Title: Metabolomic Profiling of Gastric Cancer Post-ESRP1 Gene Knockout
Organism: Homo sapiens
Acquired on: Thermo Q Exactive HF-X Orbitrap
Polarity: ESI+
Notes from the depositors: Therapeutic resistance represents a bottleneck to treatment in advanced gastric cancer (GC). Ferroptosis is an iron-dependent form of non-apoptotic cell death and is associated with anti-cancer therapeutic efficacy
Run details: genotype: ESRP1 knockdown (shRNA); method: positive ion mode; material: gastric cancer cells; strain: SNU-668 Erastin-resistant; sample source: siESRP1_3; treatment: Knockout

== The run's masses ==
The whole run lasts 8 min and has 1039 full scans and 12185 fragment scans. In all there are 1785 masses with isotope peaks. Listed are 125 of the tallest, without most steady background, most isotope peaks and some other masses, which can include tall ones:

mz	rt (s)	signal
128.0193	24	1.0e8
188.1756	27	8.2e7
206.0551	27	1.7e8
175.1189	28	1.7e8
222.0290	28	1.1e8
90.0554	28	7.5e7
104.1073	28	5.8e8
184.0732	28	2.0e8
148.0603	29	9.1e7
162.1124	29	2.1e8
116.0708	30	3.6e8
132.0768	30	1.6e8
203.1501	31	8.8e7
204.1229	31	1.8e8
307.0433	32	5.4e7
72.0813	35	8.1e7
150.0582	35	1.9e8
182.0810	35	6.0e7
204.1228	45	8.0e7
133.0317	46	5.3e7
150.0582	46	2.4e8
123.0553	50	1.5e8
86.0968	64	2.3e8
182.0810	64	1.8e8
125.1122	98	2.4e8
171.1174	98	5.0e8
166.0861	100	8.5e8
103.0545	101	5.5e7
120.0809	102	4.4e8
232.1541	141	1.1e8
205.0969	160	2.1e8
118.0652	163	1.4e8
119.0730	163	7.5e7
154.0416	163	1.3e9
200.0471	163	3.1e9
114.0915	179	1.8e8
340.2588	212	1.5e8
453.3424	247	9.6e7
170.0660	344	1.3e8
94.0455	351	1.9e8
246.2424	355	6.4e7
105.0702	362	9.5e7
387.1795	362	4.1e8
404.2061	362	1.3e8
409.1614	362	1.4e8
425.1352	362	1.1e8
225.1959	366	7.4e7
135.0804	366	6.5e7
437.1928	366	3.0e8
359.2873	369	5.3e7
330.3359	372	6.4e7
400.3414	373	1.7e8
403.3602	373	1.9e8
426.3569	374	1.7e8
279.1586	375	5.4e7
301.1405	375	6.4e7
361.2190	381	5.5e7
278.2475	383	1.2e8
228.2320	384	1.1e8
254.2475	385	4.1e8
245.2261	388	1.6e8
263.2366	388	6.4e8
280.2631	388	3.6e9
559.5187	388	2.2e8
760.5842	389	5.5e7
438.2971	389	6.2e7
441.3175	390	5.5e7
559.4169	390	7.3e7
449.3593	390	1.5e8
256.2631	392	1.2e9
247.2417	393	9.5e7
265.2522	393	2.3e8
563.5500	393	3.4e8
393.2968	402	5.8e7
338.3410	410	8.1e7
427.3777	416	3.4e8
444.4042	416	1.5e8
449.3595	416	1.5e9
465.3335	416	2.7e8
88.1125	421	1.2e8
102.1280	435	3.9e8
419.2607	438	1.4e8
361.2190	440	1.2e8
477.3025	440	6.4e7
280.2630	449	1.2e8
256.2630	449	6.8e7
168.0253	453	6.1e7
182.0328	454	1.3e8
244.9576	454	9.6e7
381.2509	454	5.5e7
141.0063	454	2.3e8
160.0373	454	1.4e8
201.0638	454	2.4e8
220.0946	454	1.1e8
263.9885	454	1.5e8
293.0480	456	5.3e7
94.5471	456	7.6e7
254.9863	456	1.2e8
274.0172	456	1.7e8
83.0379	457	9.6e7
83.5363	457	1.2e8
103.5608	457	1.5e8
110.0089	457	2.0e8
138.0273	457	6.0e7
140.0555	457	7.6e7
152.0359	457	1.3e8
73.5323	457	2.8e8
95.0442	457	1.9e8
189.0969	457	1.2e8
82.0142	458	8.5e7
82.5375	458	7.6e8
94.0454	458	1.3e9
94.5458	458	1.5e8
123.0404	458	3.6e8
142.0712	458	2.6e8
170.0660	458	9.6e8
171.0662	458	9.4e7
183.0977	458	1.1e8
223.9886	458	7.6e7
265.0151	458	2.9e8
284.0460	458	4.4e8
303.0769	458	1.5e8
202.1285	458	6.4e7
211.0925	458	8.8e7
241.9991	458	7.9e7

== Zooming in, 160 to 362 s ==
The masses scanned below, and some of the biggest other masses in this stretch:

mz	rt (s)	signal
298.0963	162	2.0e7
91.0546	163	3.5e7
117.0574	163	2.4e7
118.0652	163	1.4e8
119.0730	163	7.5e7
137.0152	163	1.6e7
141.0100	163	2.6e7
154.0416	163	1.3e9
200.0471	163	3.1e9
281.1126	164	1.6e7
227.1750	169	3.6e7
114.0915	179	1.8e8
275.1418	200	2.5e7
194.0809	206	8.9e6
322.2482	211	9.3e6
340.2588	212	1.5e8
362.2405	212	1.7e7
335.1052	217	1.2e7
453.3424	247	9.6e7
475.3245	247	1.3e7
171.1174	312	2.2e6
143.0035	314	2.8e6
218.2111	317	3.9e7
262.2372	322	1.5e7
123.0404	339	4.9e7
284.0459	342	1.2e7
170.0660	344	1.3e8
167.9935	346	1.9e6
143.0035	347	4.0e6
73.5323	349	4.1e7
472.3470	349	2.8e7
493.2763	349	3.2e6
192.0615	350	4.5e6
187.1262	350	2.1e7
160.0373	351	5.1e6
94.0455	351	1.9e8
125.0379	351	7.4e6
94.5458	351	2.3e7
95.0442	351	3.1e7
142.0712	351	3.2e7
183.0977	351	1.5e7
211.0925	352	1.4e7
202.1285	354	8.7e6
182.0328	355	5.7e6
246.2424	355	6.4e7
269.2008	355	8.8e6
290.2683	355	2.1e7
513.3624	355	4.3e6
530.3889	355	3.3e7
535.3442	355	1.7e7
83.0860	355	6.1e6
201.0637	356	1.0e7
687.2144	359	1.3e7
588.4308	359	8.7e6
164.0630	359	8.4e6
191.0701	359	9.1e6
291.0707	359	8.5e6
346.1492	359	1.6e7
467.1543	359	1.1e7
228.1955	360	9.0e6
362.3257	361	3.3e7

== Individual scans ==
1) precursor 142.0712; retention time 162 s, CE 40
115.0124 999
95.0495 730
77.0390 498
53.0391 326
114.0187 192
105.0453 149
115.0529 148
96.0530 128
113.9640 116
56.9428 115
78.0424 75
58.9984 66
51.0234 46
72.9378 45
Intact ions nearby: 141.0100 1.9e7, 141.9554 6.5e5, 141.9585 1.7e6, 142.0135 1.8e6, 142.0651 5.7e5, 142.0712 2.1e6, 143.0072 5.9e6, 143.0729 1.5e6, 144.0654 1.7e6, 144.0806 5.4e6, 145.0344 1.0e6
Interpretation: Reads as inorganic or metal-containing ion. This scan alone may not settle the call. The spectrum may be mixed.

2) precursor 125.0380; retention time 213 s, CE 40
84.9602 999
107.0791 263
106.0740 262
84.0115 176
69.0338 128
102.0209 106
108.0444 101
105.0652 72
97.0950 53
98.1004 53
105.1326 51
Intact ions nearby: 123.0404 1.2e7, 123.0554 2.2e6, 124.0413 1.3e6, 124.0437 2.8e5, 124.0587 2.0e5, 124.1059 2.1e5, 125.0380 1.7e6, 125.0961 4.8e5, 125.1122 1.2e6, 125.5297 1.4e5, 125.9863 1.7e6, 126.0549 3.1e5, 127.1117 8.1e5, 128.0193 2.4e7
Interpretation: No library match. No formula scored well. The spectrum may be mixed.

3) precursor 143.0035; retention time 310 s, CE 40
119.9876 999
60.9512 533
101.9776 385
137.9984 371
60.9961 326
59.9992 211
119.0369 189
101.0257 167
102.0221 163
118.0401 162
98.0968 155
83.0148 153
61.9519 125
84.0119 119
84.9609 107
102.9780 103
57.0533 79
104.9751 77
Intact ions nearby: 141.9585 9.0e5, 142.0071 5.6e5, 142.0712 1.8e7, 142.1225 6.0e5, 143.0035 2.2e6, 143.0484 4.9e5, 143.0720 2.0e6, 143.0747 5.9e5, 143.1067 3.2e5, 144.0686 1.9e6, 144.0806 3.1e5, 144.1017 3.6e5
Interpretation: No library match. No formula scored well. The spectrum may be mixed.

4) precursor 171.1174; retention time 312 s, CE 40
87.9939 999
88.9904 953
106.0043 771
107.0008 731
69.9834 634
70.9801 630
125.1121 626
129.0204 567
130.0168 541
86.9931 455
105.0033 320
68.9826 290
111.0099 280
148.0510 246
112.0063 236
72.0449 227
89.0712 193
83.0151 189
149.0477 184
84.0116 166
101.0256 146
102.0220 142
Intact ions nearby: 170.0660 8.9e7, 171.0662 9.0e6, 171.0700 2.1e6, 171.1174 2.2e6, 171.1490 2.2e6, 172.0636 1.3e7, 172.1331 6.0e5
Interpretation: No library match. No formula scored well. Precursor loses CH2O2 to 125.1121. The spectrum may be mixed.

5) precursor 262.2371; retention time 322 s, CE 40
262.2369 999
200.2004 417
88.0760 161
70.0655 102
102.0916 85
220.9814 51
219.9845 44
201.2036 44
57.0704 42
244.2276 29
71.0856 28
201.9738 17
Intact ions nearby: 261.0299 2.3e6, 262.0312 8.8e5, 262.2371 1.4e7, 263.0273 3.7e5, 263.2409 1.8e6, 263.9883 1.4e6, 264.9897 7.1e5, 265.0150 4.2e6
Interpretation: Composition C14H32NO3+; not identified further.
Peaks:
- 262.2369 = precursor
- 244.2276 = C14H30NO2+ (H2O lost)
- 200.2004 = C12H26NO+ (C2H6O2 lost)
- 102.0916 = C5H12NO+ (C9H20O2 lost)
- 88.0760 = C4H10NO+ (C10H22O2 lost)
- 71.0856 = C5H11+ (C9H21NO3 lost)
- 70.0655 = C4H8N+
- 57.0704 = C4H9+

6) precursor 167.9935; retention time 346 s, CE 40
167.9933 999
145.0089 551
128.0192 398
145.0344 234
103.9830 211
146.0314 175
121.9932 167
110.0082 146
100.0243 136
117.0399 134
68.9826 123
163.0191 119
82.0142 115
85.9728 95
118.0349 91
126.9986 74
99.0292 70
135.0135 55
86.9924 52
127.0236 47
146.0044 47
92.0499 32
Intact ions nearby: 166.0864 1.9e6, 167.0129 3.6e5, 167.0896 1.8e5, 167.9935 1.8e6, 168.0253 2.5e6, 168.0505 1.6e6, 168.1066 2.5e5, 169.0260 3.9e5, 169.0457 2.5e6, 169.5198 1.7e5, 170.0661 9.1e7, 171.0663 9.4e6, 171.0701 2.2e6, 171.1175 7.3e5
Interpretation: Ion formula probably C7H6NS2+. The call may need more than this one scan. Much of the strong signal is not assigned to this ion. The spectrum may be mixed.

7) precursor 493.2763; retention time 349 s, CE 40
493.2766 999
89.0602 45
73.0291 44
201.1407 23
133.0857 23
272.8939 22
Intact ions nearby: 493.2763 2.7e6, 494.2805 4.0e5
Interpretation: Likely formula C22H46O9 ([M+K]+, ion C22H46KO9+). This ion alone may not settle the call.
Peaks:
- 493.2766 = precursor
- 133.0857 = C6H13O3+
- 89.0602 = C4H9O2+
- 73.0291 = C3H5O2+

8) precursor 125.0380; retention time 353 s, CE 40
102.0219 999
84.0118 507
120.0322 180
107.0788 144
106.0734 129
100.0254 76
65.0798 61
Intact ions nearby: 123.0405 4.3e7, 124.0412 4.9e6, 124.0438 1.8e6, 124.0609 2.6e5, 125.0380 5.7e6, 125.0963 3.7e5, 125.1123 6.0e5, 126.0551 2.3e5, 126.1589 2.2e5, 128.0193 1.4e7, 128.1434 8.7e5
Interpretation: Reads as calcium adduct ion (CaC4H9N2+).

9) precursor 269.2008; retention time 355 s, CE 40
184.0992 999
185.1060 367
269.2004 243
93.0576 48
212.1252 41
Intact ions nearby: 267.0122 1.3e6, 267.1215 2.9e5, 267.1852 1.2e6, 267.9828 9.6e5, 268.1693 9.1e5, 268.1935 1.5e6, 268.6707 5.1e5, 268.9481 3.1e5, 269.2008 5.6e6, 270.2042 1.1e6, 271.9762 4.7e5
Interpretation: [M+H]+ of C18H24N2: 6PPD, CC(C)CC(C)Nc1ccc(Nc2ccccc2)cc1.
Chance of each structure for C18H24N2 [M+H]+:
- 6PPD, CC(C)CC(C)Nc1ccc(Nc2ccccc2)cc1 (0.97)
- other (0.03)
Peaks:
- 269.2004 = precursor
- 184.0992 = C12H12N2+•

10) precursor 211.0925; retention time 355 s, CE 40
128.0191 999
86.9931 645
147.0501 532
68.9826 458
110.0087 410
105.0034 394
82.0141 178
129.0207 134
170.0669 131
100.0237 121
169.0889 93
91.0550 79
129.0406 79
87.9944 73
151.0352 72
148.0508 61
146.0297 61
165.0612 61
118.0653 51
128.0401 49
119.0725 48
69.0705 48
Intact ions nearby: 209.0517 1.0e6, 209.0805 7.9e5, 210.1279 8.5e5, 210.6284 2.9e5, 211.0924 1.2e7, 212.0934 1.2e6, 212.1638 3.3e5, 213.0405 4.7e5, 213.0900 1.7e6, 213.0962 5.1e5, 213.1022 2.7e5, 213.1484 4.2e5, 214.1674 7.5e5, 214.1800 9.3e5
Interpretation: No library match. No formula scored well. Low-mass fragments fit 91.0550 C7H7+.

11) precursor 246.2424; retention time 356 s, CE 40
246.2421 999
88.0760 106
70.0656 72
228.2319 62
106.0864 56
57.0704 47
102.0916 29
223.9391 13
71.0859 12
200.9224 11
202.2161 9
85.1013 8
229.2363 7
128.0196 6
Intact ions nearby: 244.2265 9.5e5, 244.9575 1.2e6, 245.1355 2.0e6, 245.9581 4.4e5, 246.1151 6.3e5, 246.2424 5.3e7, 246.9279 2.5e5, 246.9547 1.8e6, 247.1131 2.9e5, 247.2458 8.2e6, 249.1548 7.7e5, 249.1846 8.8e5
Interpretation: Composition C14H32NO2+; not identified further.
Peaks:
- 246.2421 = precursor
- 228.2319 = C14H30NO+ (H2O lost)
- 202.2161 = C12H28NO+ (C2H4O lost)
- 85.1013 = C6H13+ (C8H19NO2 lost)
- 71.0859 = C5H11+ (C9H21NO2 lost)
- 57.0704 = C4H9+ (C10H23NO2 lost)

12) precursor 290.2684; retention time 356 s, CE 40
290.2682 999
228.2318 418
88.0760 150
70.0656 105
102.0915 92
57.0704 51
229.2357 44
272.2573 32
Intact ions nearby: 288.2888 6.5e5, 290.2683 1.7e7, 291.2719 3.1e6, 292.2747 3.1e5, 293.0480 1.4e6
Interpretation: Composition C16H36NO3+; not identified further.
Peaks:
- 290.2682 = precursor
- 228.2318 = C14H30NO+ (C2H6O2 lost)
- 102.0915 = C5H12NO+ (C11H24O2 lost)
- 88.0760 = C4H10NO+
- 70.0656 = C4H8N+
- 57.0704 = C4H9+

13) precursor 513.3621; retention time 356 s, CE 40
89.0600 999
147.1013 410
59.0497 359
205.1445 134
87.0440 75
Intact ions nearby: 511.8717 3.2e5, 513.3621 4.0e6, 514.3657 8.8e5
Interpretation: Composition C25H53O10+; not identified further.
Peaks:
- 205.1445 = C10H21O4+
- 147.1013 = C7H15O3+
- 89.0600 = C4H9O2+
- 87.0440 = C4H7O2+
- 59.0497 = C3H7O+

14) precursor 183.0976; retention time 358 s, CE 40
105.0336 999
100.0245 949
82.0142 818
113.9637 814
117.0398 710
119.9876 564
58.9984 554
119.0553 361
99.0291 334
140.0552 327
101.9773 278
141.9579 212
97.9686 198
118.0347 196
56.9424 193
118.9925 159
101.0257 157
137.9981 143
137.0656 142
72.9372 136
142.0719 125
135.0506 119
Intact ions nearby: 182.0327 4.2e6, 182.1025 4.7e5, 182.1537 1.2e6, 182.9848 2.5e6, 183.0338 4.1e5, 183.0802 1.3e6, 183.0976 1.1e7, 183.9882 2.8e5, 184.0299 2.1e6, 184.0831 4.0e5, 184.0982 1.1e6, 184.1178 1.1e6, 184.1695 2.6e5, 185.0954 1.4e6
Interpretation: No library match. No formula scored well.

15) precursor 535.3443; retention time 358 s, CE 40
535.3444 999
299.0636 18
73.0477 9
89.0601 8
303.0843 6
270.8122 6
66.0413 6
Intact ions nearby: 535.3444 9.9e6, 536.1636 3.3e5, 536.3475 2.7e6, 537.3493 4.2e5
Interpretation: Appears at about the same time as scan 13, and the two masses fit one molecule, C25H52O10, as [M+H]+ there and [M+Na]+ here. So this ion is probably C25H52NaO10+.

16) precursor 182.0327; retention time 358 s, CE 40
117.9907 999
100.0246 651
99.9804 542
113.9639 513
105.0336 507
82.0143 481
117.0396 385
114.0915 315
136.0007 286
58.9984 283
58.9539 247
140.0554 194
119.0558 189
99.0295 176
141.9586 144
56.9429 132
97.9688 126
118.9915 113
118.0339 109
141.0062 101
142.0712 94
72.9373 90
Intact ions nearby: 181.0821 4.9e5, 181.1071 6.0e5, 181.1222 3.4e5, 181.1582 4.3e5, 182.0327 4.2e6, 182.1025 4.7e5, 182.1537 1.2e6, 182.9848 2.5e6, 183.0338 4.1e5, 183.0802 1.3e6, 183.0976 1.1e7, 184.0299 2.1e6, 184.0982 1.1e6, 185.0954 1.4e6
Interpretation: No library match. No formula scored well.

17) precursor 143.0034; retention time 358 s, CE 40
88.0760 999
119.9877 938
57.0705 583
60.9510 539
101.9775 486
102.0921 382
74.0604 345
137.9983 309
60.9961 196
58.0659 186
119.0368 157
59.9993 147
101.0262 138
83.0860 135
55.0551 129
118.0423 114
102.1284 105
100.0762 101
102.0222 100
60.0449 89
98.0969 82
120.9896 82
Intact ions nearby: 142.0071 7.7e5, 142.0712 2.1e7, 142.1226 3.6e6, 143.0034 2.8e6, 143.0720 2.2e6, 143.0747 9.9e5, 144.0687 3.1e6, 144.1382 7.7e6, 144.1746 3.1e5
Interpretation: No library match. No formula scored well. The spectrum may be mixed.

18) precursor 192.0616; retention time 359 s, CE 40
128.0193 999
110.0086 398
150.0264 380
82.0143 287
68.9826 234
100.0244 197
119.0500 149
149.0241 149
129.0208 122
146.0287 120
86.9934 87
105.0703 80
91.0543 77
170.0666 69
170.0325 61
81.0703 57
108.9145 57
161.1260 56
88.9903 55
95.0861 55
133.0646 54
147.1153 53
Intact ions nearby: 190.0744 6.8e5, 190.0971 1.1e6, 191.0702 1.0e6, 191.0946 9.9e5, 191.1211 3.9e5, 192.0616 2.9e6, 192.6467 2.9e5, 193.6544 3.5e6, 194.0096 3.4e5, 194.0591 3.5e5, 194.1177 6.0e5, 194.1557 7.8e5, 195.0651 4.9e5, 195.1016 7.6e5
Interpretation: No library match. No formula scored well. Low-mass fragments fit 91.0543 C7H7+, 81.0703 C6H9+.

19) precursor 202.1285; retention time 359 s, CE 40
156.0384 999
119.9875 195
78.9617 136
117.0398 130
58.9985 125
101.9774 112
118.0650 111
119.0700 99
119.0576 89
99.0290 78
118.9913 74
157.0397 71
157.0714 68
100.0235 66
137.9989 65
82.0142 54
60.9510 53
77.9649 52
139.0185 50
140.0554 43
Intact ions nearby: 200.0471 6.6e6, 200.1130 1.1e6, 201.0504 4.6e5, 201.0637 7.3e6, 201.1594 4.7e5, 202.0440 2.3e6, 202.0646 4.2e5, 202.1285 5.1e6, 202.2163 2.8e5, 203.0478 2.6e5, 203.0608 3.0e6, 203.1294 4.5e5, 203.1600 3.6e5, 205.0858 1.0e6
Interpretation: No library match. No formula scored well.

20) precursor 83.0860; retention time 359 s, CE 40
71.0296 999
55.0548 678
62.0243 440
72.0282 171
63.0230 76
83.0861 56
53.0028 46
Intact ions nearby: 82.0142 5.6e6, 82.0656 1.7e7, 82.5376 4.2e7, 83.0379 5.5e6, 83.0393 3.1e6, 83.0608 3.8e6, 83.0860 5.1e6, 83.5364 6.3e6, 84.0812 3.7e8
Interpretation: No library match. No formula scored well. Precursor loses C2H4 to 55.0548. Low-mass fragments fit 55.0548 C4H7+. The spectrum may be mixed.

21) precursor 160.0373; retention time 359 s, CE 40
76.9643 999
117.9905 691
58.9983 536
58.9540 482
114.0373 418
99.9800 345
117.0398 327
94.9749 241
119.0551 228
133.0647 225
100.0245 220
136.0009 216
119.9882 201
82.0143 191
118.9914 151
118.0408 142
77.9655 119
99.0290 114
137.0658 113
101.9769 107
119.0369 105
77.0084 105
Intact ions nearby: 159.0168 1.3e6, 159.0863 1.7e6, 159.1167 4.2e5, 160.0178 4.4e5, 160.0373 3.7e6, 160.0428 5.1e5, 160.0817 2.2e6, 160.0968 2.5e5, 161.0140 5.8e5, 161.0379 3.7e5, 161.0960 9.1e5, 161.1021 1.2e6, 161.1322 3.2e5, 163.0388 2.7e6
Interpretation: Reads as magnesium adduct ion (MgC5H11NOCl+).

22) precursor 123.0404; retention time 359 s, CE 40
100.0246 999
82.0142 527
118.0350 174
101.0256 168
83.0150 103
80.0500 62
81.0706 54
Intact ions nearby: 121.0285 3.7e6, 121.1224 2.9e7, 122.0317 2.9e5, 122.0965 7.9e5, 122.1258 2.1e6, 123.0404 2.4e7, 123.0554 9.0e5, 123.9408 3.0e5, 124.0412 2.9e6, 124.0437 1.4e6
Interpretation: Reads as magnesium adduct ion (MgC4H7N2O+).

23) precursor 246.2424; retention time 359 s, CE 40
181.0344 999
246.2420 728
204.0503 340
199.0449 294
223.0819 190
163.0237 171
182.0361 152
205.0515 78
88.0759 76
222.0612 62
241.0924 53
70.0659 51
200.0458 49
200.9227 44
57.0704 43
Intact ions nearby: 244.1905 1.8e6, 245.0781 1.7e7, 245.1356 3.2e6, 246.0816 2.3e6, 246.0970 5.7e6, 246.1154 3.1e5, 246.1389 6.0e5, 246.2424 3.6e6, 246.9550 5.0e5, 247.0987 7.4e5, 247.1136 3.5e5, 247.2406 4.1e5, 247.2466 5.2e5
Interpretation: Composition C14H32NO2+; not identified further. Much of the strong signal is not assigned to this ion. The spectrum may be mixed.

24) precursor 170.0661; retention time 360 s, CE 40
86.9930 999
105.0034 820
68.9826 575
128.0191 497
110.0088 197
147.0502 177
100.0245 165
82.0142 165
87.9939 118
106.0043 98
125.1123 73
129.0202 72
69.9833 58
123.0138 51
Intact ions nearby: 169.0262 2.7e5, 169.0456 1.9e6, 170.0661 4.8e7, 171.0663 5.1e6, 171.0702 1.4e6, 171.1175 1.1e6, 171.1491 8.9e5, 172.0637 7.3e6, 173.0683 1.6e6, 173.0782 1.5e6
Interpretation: Reads as magnesium adduct ion (MgC6H12NO3+).

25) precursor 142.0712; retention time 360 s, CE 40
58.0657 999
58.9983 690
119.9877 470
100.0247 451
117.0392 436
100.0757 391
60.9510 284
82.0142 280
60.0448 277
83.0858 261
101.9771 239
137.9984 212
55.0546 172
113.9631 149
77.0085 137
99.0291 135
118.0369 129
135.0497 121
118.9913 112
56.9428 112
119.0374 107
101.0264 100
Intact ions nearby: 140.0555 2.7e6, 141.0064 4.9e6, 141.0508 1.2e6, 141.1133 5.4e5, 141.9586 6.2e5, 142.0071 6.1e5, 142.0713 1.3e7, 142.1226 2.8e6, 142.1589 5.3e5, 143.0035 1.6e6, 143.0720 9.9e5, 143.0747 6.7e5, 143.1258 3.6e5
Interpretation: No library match. No formula scored well. Precursor loses C3H6 to 100.0247.

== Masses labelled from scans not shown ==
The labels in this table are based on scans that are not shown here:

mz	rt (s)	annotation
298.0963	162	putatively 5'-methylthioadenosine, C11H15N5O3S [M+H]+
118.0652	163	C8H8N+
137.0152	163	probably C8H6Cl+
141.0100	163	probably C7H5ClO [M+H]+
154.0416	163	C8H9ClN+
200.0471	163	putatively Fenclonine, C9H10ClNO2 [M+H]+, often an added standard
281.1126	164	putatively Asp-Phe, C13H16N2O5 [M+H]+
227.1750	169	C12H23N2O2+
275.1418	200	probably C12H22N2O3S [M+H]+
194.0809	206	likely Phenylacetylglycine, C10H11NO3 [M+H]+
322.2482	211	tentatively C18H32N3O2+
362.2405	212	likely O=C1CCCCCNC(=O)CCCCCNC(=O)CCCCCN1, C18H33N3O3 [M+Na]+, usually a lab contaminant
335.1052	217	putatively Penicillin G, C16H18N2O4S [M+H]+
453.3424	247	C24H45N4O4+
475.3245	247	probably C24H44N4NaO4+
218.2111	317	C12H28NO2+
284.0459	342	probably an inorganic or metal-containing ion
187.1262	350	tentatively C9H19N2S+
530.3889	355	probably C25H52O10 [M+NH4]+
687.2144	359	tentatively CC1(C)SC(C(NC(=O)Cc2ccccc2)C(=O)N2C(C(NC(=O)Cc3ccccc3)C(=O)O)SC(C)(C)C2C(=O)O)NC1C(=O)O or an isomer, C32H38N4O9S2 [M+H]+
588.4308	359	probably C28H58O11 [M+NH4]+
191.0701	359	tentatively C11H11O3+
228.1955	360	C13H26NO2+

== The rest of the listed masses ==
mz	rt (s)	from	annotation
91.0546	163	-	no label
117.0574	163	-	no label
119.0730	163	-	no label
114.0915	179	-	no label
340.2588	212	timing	probably [M+H]+ of the molecule that gives 362.2405 (likely O=C1CCCCCNC(=O)CCCCCNC(=O)CCCCCN1), usually a lab contaminant
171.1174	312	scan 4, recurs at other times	no label (perhaps background, or a peak's tail)
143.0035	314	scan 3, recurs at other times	no label (perhaps background, or a peak's tail)
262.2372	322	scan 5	C14H32NO3+
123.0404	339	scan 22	probably a magnesium adduct ion
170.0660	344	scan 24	probably a magnesium adduct ion
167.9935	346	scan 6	tentatively C7H6NS2+ (the spectrum may be mixed)
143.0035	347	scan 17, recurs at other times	no label (perhaps background, or a peak's tail)
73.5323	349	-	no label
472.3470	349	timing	probably [M+NH4]+ of the molecule that gives 493.2763 (C22H46O9)
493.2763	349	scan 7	probably C22H46O9 [M+K]+
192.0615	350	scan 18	no label
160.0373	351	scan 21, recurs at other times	probably a magnesium adduct ion (perhaps background, or a peak's tail)
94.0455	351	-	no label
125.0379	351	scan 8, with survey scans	probably an isotope peak of 123.0404
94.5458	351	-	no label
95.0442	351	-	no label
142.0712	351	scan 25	no label
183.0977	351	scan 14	no label
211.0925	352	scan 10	no label
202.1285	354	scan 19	no label
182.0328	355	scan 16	no label
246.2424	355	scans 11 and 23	C14H32NO2+
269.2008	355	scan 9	6PPD, C18H24N2 [M+H]+, usually a lab contaminant
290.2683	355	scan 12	C16H36NO3+
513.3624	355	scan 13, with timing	probably [M+H]+ of the molecule that gives 530.3889 (C25H52O10)
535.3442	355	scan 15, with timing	probably [M+Na]+ of the molecule that gives 530.3889 (C25H52O10)
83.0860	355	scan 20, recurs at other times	no label (perhaps background, or a peak's tail)
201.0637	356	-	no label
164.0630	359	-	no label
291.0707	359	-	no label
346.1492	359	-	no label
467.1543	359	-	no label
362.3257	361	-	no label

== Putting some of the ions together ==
- At 212 s, 2 masses probably come from one molecule, likely O=C1CCCCCNC(=O)CCCCCNC(=O)CCCCCN1 (C18H33N3O3), usually a lab contaminant: 362.2405 [M+Na]+ and 340.2588 [M+H]+.
- At 349 s, 2 masses probably come from one molecule, C22H46O9: 493.2763 [M+K]+ and 472.3470 [M+NH4]+.
- At 355 s, 3 masses probably come from one molecule, C25H52O10: 530.3889 [M+NH4]+, 513.3624 [M+H]+ and 535.3442 [M+Na]+.